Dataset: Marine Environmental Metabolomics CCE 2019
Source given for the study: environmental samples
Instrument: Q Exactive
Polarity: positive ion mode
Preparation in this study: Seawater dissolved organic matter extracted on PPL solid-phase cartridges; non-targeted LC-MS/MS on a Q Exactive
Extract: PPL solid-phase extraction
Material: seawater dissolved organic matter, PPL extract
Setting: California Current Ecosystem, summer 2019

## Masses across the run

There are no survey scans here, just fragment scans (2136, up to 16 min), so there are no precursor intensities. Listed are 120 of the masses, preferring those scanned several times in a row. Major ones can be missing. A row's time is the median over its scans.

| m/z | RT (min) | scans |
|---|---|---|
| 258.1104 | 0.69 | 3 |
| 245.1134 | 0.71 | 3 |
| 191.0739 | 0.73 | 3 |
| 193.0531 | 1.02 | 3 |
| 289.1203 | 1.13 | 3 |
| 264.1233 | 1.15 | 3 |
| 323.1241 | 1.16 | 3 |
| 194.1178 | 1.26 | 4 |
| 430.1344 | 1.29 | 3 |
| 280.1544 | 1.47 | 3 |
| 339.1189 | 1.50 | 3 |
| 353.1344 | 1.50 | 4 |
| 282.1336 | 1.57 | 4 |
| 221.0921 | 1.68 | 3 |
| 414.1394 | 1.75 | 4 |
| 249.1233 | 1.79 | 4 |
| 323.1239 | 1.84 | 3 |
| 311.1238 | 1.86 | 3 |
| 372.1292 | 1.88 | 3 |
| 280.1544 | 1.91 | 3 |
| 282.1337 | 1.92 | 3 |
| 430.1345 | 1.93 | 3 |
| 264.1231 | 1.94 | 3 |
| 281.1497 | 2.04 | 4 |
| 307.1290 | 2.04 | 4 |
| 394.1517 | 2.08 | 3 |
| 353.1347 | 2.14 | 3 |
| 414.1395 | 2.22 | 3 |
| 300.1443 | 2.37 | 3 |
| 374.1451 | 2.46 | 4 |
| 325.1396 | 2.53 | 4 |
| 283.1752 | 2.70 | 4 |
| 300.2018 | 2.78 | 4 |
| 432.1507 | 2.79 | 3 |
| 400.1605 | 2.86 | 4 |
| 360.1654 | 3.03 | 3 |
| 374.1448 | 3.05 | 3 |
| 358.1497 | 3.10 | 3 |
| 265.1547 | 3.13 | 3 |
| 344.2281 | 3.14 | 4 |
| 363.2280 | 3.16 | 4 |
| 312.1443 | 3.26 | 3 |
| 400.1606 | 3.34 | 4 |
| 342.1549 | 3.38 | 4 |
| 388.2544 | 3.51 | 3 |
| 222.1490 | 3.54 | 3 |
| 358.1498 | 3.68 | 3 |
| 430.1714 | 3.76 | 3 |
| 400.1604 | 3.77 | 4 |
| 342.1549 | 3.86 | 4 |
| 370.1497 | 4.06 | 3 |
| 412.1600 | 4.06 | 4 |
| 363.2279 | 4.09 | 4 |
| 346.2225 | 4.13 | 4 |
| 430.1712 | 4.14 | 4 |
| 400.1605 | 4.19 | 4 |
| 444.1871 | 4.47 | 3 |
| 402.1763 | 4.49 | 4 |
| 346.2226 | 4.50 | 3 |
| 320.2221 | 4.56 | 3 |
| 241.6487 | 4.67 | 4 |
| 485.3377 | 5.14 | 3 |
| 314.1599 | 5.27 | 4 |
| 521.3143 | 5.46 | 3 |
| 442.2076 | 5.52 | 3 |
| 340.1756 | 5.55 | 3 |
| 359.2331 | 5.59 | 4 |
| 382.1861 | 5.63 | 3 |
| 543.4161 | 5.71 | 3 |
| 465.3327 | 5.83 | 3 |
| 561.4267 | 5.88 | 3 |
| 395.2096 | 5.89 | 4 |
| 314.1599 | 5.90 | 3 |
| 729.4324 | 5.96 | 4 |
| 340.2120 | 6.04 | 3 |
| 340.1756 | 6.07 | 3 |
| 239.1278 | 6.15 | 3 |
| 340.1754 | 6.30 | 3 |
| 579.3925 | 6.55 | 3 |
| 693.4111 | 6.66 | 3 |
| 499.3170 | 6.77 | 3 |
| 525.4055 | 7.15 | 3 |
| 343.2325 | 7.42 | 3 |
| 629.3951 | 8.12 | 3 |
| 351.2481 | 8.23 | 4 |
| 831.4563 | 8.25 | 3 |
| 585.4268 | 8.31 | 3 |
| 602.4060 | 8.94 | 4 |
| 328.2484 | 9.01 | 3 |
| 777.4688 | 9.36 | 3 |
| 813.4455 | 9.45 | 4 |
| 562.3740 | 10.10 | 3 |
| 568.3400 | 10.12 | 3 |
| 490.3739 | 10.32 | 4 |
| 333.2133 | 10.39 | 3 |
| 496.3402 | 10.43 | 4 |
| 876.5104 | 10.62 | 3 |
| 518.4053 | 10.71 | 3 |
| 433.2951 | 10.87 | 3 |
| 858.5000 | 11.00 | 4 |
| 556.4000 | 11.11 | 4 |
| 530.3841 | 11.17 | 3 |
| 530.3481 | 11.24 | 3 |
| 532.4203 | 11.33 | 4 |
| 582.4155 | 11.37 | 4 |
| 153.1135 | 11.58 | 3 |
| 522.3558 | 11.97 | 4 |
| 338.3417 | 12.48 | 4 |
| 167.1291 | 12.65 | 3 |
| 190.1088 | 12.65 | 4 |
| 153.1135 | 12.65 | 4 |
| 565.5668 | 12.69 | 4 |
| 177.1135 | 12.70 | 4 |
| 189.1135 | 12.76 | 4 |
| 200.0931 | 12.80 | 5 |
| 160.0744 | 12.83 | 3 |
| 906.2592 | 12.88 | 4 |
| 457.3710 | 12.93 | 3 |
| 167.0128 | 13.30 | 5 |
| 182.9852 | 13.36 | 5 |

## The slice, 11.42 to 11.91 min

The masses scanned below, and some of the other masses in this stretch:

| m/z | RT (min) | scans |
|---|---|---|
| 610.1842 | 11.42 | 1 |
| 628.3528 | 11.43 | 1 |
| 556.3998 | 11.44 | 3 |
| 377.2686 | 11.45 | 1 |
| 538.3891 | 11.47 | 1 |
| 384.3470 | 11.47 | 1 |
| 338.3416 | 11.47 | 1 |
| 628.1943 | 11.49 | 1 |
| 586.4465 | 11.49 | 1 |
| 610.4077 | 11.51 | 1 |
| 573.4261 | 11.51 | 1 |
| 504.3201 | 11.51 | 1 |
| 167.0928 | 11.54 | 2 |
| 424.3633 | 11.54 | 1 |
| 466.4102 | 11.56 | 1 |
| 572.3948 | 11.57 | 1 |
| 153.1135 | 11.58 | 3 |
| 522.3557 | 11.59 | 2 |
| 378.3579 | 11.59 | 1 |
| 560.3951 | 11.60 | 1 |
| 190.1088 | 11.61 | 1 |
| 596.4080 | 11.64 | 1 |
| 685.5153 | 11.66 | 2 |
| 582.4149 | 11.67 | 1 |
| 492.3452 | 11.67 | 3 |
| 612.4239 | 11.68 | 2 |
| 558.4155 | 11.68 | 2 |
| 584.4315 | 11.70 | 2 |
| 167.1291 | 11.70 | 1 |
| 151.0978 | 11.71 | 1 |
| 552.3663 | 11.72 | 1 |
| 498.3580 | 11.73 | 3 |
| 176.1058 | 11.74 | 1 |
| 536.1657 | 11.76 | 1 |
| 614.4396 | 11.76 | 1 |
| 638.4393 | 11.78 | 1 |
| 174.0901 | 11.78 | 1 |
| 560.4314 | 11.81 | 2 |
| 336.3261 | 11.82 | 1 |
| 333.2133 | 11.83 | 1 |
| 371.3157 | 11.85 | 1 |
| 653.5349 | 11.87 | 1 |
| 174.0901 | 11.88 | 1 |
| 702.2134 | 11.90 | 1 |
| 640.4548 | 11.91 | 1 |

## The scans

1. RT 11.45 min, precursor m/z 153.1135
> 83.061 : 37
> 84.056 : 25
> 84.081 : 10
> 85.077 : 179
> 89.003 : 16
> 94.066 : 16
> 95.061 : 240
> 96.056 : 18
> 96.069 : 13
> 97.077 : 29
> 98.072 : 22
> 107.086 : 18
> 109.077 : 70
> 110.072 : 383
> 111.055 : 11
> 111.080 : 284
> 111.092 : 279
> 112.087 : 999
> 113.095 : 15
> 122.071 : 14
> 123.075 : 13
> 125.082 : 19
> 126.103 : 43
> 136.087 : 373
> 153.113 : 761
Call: Ion formula C7H13N4+; adduct and structure open. Estimated probability 1.00.
Peak formulas, by exact mass:
  85.077 = C4H9N2+ (loss of C3H4N2)
  95.061 = C5H7N2+ (loss of C2H6N2)
  109.077 = C6H9N2+ (loss of CH4N2)
  110.072 = C5H8N3+ (loss of C2H5N)
  111.092 = C6H11N2+ (loss of CH2N2)
  112.087 = C5H10N3+ (loss of C2H3N)
  126.103 = C6H12N3+ (loss of HCN)
  136.087 = C7H10N3+ (loss of NH3)
  153.113 = C7H13N4+ precursor

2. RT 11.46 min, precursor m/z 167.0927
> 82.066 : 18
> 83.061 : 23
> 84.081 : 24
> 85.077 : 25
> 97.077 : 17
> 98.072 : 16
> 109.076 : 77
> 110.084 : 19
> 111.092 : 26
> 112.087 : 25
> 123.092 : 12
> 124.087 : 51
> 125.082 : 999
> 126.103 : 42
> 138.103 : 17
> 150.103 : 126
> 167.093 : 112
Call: Likely formula C7H10N4O ([M+H]+, ion C7H11N4O+). Estimated probability 0.91. Class: Organonitrogen compounds.
Peak formulas, by exact mass:
  109.076 = C6H9N2+ (loss of CH2N2O)
  124.087 = C6H10N3+ (loss of HNCO)
  125.082 = C5H9N4+ (loss of C2H2O)
  167.093 = C7H11N4O+ precursor
Chance of each structure for C7H10N4O [M+H]+:
  9% CC(=O)Nc1nc(C)nc(C)n1 (in silico)
  5% CC(=O)Nc1nnc(C)c(C)n1 (in silico)
  4% N-(4-amino-2-methylpyrimidin-5-yl)acetamide, CC(=O)Nc1cnc(C)nc1N
  82% not listed

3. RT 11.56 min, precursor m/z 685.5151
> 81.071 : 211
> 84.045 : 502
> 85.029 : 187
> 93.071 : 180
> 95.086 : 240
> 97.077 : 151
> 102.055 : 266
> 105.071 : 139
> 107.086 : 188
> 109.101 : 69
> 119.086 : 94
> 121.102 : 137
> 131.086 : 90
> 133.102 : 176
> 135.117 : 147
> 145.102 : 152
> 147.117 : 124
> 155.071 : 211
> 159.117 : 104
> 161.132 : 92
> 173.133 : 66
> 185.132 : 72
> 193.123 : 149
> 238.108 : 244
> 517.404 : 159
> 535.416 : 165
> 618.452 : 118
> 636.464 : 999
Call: Tentative composition C41H69N2O6+. Estimated probability 0.50.
Peak formulas, by exact mass:
  81.071 = C6H9+
  84.045 = C4H6NO+
  85.029 = C4H5O2+
  93.071 = C7H9+
  95.086 = C7H11+
  97.077 = C5H9N2+
  102.055 = C4H8NO2+
  105.071 = C8H9+
  107.086 = C8H11+
  109.101 = C8H13+
  119.086 = C9H11+
  121.102 = C9H13+
  131.086 = C10H11+
  135.117 = C10H15+
  147.117 = C11H15+
  155.071 = C8H11O3+
  159.117 = C12H15+
  173.133 = C13H17+
  185.132 = C14H17+
  193.123 = C12H17O2+
  238.108 = C12H16NO4+
  517.404 = C31H53N2O4+
  535.416 = C36H55O3+
  618.452 = C40H60NO4+
  636.464 = C40H62NO5+

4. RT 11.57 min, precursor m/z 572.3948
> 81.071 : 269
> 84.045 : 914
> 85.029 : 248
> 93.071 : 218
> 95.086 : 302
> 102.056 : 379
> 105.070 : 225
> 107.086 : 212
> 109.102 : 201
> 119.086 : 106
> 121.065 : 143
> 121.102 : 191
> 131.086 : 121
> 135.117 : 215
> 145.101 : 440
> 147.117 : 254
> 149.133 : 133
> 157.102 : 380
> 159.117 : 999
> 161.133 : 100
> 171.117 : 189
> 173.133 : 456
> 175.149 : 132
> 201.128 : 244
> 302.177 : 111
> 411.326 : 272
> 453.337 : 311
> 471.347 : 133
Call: Ion formula C34H54NO6+; adduct and structure open. Estimated probability 0.97.
Peak formulas, by exact mass:
  81.071 = C6H9+
  84.045 = C4H6NO+
  85.029 = C4H5O2+
  93.071 = C7H9+
  95.086 = C7H11+
  102.056 = C4H8NO2+
  105.070 = C8H9+
  107.086 = C8H11+
  109.102 = C8H13+
  119.086 = C9H11+
  121.065 = C8H9O+
  121.102 = C9H13+
  131.086 = C10H11+
  135.117 = C10H15+
  147.117 = C11H15+
  149.133 = C11H17+
  157.102 = C12H13+
  159.117 = C12H15+
  161.133 = C12H17+
  171.117 = C13H15+
  173.133 = C13H17+
  175.149 = C13H19+
  201.128 = C14H17O+
  302.177 = C18H24NO3+
  453.337 = C30H45O3+

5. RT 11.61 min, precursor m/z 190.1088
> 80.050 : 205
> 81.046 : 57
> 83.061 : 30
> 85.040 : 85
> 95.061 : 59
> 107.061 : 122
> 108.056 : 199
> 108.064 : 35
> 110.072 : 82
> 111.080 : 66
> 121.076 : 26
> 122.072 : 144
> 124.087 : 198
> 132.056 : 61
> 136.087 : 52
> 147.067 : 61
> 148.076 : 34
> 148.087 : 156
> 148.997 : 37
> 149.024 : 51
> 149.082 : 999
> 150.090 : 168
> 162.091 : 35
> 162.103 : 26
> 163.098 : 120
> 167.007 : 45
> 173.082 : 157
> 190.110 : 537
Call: Ion formula C9H12N5+; adduct and structure open. Estimated probability 0.99.
Peak formulas, by exact mass:
  80.050 = C5H6N+
  81.046 = C4H5N2+
  95.061 = C5H7N2+ (loss of C4H5N3)
  107.061 = C6H7N2+ (loss of C3H5N3)
  108.056 = C5H6N3+ (loss of C4H6N2)
  110.072 = C5H8N3+ (loss of C4H4N2)
  122.072 = C6H8N3+ (loss of C3H4N2)
  124.087 = C6H10N3+ (loss of C3H2N2)
  132.056 = C7H6N3+ (loss of C2H6N2)
  136.087 = C7H10N3+ (loss of C2H2N2)
  147.067 = C7H7N4+ (loss of C2H5N)
  148.087 = C8H10N3+ (loss of CH2N2)
  149.082 = C7H9N4+ (loss of C2H3N)
  150.090 = C7H10N4+•
  163.098 = C8H11N4+ (loss of HCN)
  190.110 = C9H12N5+ precursor

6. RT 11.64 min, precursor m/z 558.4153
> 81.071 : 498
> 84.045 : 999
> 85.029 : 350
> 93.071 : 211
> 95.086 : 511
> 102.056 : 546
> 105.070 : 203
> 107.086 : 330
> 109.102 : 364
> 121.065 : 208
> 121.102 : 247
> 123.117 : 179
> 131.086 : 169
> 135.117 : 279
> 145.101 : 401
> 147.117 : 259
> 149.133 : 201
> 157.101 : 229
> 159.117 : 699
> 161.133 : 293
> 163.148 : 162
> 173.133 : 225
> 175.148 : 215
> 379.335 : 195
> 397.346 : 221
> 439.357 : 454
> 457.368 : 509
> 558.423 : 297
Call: Ion formula C34H56NO5+; adduct and structure open. Estimated probability 0.96.
Peak formulas, by exact mass:
  81.071 = C6H9+
  84.045 = C4H6NO+
  85.029 = C4H5O2+
  93.071 = C7H9+
  95.086 = C7H11+
  102.056 = C4H8NO2+
  105.070 = C8H9+
  107.086 = C8H11+
  109.102 = C8H13+
  121.065 = C8H9O+
  121.102 = C9H13+
  123.117 = C9H15+
  131.086 = C10H11+
  135.117 = C10H15+
  147.117 = C11H15+
  149.133 = C11H17+
  157.101 = C12H13+
  159.117 = C12H15+
  161.133 = C12H17+
  163.148 = C12H19+
  173.133 = C13H17+
  175.148 = C13H19+
  457.368 = C30H49O3+
  558.423 = C34H56NO5+ precursor

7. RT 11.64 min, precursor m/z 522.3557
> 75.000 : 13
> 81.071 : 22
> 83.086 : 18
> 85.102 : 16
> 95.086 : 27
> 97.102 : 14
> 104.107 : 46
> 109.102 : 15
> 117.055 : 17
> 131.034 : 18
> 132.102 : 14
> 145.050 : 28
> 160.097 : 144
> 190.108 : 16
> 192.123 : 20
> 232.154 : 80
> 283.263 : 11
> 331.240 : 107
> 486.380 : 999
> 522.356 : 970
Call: Precursor loses HCl to 486.380. Low-mass fragments fit 160.097 C7H14NO3+. No formula scored well. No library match.

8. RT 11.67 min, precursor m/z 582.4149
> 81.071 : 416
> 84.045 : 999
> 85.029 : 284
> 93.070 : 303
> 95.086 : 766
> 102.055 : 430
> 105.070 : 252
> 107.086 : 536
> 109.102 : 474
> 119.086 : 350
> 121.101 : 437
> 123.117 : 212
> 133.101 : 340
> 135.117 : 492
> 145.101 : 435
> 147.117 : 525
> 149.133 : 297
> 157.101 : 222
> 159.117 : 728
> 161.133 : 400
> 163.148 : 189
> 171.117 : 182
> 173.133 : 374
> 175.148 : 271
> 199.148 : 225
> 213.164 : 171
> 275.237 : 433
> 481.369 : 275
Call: Ion formula C36H56NO5+; adduct and structure open. Estimated probability 1.00.
Peak formulas, by exact mass:
  81.071 = C6H9+
  84.045 = C4H6NO+
  85.029 = C4H5O2+
  93.070 = C7H9+
  95.086 = C7H11+
  102.055 = C4H8NO2+
  105.070 = C8H9+
  107.086 = C8H11+
  109.102 = C8H13+
  119.086 = C9H11+
  121.101 = C9H13+
  123.117 = C9H15+
  135.117 = C10H15+
  147.117 = C11H15+
  149.133 = C11H17+
  157.101 = C12H13+
  159.117 = C12H15+
  161.133 = C12H17+
  163.148 = C12H19+
  171.117 = C13H15+
  173.133 = C13H17+
  175.148 = C13H19+
  199.148 = C15H19+
  213.164 = C16H21+
  275.237 = C19H31O+
  481.369 = C32H49O3+

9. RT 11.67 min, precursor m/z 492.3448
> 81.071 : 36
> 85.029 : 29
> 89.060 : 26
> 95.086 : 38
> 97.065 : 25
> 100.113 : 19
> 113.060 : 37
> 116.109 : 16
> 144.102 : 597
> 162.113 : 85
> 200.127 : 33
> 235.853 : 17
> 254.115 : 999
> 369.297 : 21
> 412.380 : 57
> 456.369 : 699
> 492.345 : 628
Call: Precursor loses HCl to 456.369. Low-mass fragments fit 144.102 C7H14NO2+. No formula scored well. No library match.

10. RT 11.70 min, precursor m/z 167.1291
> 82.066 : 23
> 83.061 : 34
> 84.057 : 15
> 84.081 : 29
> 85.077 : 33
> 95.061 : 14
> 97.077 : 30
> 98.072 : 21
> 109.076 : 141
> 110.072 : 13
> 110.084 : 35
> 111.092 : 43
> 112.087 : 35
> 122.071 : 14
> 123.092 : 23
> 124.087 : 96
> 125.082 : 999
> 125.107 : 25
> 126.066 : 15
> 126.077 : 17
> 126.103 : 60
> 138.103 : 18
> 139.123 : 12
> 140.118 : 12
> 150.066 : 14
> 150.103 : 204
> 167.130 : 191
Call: Likely formula C8H14N4 ([M+H]+, ion C8H15N4+). Estimated probability 0.89.
Peak formulas, by exact mass:
  109.076 = C6H9N2+ (loss of C2H6N2)
  111.092 = C6H11N2+ (loss of C2H4N2)
  124.087 = C6H10N3+ (loss of C2H5N)
  125.082 = C5H9N4+ (loss of C3H6)
  126.103 = C6H12N3+ (loss of C2H3N)
  150.103 = C8H12N3+ (loss of NH3)
  167.130 = C8H15N4+ precursor

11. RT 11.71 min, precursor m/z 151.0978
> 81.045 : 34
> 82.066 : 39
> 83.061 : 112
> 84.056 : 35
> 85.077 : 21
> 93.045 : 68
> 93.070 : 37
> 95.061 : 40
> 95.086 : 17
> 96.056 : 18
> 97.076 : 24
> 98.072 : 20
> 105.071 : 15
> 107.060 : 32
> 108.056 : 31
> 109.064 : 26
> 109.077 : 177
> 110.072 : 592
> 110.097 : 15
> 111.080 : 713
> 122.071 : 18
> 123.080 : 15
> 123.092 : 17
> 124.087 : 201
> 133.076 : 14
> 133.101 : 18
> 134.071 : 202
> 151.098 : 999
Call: Ion formula C7H11N4+; adduct and structure open. Estimated probability 0.99.
Peak formulas, by exact mass:
  81.045 = C4H5N2+ (loss of C3H6N2)
  82.066 = C5H8N+ (loss of C2H3N3)
  83.061 = C4H7N2+ (loss of C3H4N2)
  84.056 = C3H6N3+ (loss of C4H5N)
  93.045 = C5H5N2+ (loss of C2H6N2)
  95.061 = C5H7N2+ (loss of C2H4N2)
  107.060 = C6H7N2+ (loss of CH4N2)
  108.056 = C5H6N3+ (loss of C2H5N)
  109.077 = C6H9N2+ (loss of CH2N2)
  110.072 = C5H8N3+ (loss of C2H3N)
  124.087 = C6H10N3+ (loss of HCN)
  134.071 = C7H8N3+ (loss of NH3)
  151.098 = C7H11N4+ precursor

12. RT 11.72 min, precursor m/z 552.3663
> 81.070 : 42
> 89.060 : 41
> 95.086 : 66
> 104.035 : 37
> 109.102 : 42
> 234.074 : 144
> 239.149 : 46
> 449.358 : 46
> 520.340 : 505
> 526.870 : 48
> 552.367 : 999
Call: Low-mass fragments fit 109.102 C8H13+, 95.086 C7H11+, 89.060 C4H9O2+, 81.070 C6H9+. No formula scored well. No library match.

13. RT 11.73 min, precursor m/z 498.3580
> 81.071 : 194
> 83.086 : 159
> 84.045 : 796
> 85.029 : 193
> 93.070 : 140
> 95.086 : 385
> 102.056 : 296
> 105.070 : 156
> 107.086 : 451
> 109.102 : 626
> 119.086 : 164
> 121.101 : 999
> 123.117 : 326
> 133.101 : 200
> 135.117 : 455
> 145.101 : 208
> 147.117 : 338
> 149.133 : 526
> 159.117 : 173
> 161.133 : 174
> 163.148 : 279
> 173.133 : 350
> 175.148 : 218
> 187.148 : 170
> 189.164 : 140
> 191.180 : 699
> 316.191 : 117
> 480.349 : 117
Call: Ion formula C31H48NO4+; adduct and structure open. Estimated probability 1.00.
Peak formulas, by exact mass:
  81.071 = C6H9+
  83.086 = C6H11+
  84.045 = C4H6NO+
  85.029 = C4H5O2+
  93.070 = C7H9+
  95.086 = C7H11+
  102.056 = C4H8NO2+
  105.070 = C8H9+
  107.086 = C8H11+
  109.102 = C8H13+
  119.086 = C9H11+
  121.101 = C9H13+
  123.117 = C9H15+
  135.117 = C10H15+
  147.117 = C11H15+
  149.133 = C11H17+
  159.117 = C12H15+
  161.133 = C12H17+
  163.148 = C12H19+
  173.133 = C13H17+
  175.148 = C13H19+
  187.148 = C14H19+
  189.164 = C14H21+
  191.180 = C14H23+
  316.191 = C19H26NO3+
  480.349 = C31H46NO3+ (loss of H2O)

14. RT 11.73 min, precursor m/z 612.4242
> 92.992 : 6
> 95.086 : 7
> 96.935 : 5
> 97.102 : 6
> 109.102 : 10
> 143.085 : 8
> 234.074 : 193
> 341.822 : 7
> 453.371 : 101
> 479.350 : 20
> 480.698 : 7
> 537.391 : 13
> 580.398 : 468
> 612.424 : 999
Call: Tentative composition C35H59NNaO6+. Estimated probability 0.50.
Peak formulas, by exact mass:
  234.074 = C10H13NNaO4+
  453.371 = C29H50NaO2+
  479.350 = C30H48NaO3+
  580.398 = C34H55NNaO5+ (loss of CH4O)
  612.424 = C35H59NNaO6+ precursor

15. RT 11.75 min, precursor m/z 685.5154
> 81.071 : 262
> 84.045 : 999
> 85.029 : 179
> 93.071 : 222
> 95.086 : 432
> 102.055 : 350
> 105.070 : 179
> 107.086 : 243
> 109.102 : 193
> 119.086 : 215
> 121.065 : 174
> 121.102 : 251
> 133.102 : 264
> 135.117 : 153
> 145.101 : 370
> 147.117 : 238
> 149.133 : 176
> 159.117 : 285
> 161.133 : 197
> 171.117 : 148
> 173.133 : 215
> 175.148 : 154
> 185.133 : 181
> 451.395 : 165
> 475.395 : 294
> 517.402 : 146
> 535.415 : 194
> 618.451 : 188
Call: Formula candidates: C41H69N2O6+ 0.62. Under C41H69N2O6+: fragment formulas: 517.402 C31H53N2O4+, 475.395 C34H51O+, 451.395 C32H51O+, 185.133 C14H17+, 175.148 C13H19+, 173.133 C13H17+, 171.117 C13H15+, 161.133 C12H17+, 159.117 C12H15+, 149.133 C11H17+, 147.117 C11H15+, 135.117 C10H15+, 121.102 C9H13+, 121.065 C8H9O+, 119.086 C9H11+, 109.102 C8H13+, 107.086 C8H11+, 105.070 C8H9+, 102.055 C4H8NO2+, 95.086 C7H11+, 93.071 C7H9+, 85.029 C4H5O2+, 84.045 C4H6NO+, 81.071 C6H9+. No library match.

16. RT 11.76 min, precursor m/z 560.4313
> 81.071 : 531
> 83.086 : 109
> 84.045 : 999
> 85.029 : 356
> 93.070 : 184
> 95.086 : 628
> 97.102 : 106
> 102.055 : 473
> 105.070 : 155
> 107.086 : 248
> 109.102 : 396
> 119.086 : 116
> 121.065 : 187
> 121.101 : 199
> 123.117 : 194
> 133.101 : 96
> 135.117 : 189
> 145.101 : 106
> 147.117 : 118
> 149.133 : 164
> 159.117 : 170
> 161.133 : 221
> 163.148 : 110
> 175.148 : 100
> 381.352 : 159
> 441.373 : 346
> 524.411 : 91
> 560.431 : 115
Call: Ion formula C34H58NO5+; adduct and structure open. Estimated probability 0.98.
Peak formulas, by exact mass:
  81.071 = C6H9+
  83.086 = C6H11+
  84.045 = C4H6NO+
  85.029 = C4H5O2+
  93.070 = C7H9+
  95.086 = C7H11+
  97.102 = C7H13+
  102.055 = C4H8NO2+
  105.070 = C8H9+
  107.086 = C8H11+
  109.102 = C8H13+
  119.086 = C9H11+
  121.065 = C8H9O+
  121.101 = C9H13+
  123.117 = C9H15+
  135.117 = C10H15+
  147.117 = C11H15+
  149.133 = C11H17+
  159.117 = C12H15+
  161.133 = C12H17+
  163.148 = C12H19+
  175.148 = C13H19+
  381.352 = C28H45+
  441.373 = C30H49O2+
  524.411 = C34H54NO3+ (loss of 2 H2O)
  560.431 = C34H58NO5+ precursor

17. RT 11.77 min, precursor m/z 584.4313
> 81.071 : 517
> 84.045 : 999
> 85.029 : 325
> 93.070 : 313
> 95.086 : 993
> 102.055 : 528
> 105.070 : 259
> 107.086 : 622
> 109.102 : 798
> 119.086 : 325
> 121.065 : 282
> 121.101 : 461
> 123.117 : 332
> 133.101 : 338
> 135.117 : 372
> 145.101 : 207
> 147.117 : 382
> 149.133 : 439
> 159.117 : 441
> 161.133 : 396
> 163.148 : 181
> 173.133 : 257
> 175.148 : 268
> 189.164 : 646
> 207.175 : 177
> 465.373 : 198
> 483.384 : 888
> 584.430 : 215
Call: Ion formula C36H58NO5+; adduct and structure open. Estimated probability 0.99. Class: Prenol lipids.
Peak formulas, by exact mass:
  81.071 = C6H9+
  84.045 = C4H6NO+
  85.029 = C4H5O2+
  93.070 = C7H9+
  95.086 = C7H11+
  102.055 = C4H8NO2+
  105.070 = C8H9+
  107.086 = C8H11+
  109.102 = C8H13+
  119.086 = C9H11+
  121.065 = C8H9O+
  121.101 = C9H13+
  123.117 = C9H15+
  135.117 = C10H15+
  147.117 = C11H15+
  149.133 = C11H17+
  159.117 = C12H15+
  161.133 = C12H17+
  163.148 = C12H19+
  173.133 = C13H17+
  175.148 = C13H19+
  189.164 = C14H21+
  207.175 = C14H23O+
  465.373 = C32H49O2+
  483.384 = C32H51O3+
  584.430 = C36H58NO5+ precursor

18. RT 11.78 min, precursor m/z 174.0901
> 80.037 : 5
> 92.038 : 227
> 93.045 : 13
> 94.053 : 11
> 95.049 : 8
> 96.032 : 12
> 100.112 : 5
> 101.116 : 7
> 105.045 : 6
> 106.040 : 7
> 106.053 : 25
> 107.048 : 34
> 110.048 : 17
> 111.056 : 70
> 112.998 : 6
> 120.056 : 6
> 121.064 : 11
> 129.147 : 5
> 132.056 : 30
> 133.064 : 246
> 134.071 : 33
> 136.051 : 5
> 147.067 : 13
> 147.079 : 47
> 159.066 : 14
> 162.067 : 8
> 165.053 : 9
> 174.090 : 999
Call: Precursor loses HCN to 147.079. Low-mass fragments fit 147.067 C7H7N4+, 134.071 C7H8N3+, 132.056 C7H6N3+. No formula scored well. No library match.

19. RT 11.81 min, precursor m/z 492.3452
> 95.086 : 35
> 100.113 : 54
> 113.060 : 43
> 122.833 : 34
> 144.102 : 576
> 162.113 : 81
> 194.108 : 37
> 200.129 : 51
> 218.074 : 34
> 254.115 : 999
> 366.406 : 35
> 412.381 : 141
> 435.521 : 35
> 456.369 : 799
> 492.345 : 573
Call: Precursor loses HCl to 456.369, HPO3 to 412.381. Low-mass fragments fit 162.113 C7H16NO3+, 144.102 C7H14NO2+, 100.113 C6H14N+. No formula scored well. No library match.

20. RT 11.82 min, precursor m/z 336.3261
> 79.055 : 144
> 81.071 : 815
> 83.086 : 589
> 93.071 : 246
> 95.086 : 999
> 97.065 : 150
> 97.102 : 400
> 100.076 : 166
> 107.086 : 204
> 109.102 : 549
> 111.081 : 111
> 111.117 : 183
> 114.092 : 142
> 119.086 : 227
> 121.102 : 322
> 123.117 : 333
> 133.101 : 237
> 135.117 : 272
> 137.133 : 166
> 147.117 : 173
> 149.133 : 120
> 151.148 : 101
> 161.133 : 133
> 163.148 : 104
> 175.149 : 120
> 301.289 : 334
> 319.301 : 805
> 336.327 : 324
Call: Likely formula C22H41NO ([M+H]+, ion C22H42NO+). Estimated probability 0.95.
Peak formulas, by exact mass:
  79.055 = C6H7+
  81.071 = C6H9+
  83.086 = C6H11+
  93.071 = C7H9+
  95.086 = C7H11+
  97.065 = C6H9O+
  97.102 = C7H13+
  100.076 = C5H10NO+
  107.086 = C8H11+
  109.102 = C8H13+
  111.081 = C7H11O+
  111.117 = C8H15+
  114.092 = C6H12NO+
  119.086 = C9H11+
  121.102 = C9H13+
  123.117 = C9H15+
  135.117 = C10H15+
  137.133 = C10H17+
  147.117 = C11H15+
  149.133 = C11H17+
  151.148 = C11H19+
  161.133 = C12H17+
  163.148 = C12H19+
  175.149 = C13H19+
  319.301 = C22H39O+ (loss of NH3)
  336.327 = C22H42NO+ precursor

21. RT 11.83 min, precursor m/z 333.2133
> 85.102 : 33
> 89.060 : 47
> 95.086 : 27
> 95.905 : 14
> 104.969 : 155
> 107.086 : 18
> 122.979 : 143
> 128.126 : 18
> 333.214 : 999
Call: Low-mass fragments fit 107.086 C8H11+, 95.086 C7H11+, 89.060 C4H9O2+, 85.102 C6H13+. No formula scored well. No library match.

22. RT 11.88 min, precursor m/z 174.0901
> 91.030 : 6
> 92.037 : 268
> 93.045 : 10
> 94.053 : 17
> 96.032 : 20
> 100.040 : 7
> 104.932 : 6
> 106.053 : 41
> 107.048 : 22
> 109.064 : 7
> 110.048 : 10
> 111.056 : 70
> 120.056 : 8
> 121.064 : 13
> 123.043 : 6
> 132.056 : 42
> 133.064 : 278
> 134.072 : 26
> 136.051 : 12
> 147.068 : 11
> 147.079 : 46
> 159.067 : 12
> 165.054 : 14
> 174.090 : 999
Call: Precursor loses HCN to 147.079. Low-mass fragments fit 134.072 C7H8N3+, 132.056 C7H6N3+. No formula scored well. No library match.

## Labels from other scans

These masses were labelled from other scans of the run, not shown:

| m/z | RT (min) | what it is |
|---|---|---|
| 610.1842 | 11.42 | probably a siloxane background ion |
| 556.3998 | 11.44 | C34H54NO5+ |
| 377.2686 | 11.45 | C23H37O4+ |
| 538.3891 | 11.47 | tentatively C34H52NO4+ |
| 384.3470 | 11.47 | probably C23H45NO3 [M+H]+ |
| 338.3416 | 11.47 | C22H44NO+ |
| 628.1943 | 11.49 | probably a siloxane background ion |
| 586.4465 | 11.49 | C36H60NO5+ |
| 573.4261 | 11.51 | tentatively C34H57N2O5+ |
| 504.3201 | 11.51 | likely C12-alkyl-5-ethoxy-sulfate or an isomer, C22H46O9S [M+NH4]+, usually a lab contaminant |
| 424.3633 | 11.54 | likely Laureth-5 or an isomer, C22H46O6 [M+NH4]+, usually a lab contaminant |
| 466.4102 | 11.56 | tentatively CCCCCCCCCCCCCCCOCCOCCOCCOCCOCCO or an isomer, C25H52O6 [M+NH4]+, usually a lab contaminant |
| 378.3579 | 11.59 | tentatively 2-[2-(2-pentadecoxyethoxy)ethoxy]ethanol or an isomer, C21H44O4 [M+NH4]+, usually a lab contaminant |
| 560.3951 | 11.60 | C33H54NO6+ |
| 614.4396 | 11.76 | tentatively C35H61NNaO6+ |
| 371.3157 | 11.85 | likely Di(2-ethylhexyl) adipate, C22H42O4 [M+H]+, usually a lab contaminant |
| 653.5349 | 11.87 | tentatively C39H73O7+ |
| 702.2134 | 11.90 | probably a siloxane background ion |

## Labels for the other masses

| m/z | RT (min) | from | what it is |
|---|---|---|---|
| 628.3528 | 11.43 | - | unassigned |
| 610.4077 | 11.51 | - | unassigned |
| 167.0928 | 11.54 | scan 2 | probably C7H10N4O [M+H]+ |
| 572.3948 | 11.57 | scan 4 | C34H54NO6+ |
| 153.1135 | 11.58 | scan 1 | C7H13N4+ |
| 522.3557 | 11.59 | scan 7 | unassigned |
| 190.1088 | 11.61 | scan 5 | C9H12N5+ |
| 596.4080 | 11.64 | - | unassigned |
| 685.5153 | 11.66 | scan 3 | tentatively C41H69N2O6+ |
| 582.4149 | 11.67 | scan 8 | C36H56NO5+ |
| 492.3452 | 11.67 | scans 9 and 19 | unassigned |
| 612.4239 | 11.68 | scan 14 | tentatively C35H59NNaO6+ |
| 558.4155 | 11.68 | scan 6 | C34H56NO5+ |
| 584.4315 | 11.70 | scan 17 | C36H58NO5+ |
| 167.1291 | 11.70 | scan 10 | probably C8H14N4 [M+H]+ |
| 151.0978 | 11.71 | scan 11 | C7H11N4+ |
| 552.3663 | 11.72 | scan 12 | unassigned |
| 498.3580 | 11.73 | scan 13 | C31H48NO4+ |
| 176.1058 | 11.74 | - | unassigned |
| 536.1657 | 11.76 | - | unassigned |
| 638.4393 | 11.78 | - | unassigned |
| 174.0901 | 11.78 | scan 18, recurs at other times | unassigned (perhaps background, or a peak's tail) |
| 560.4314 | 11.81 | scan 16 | C34H58NO5+ |
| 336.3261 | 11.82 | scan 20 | probably C22H41NO [M+H]+ |
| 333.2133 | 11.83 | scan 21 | unassigned |
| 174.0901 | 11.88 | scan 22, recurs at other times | unassigned (perhaps background, or a peak's tail) |
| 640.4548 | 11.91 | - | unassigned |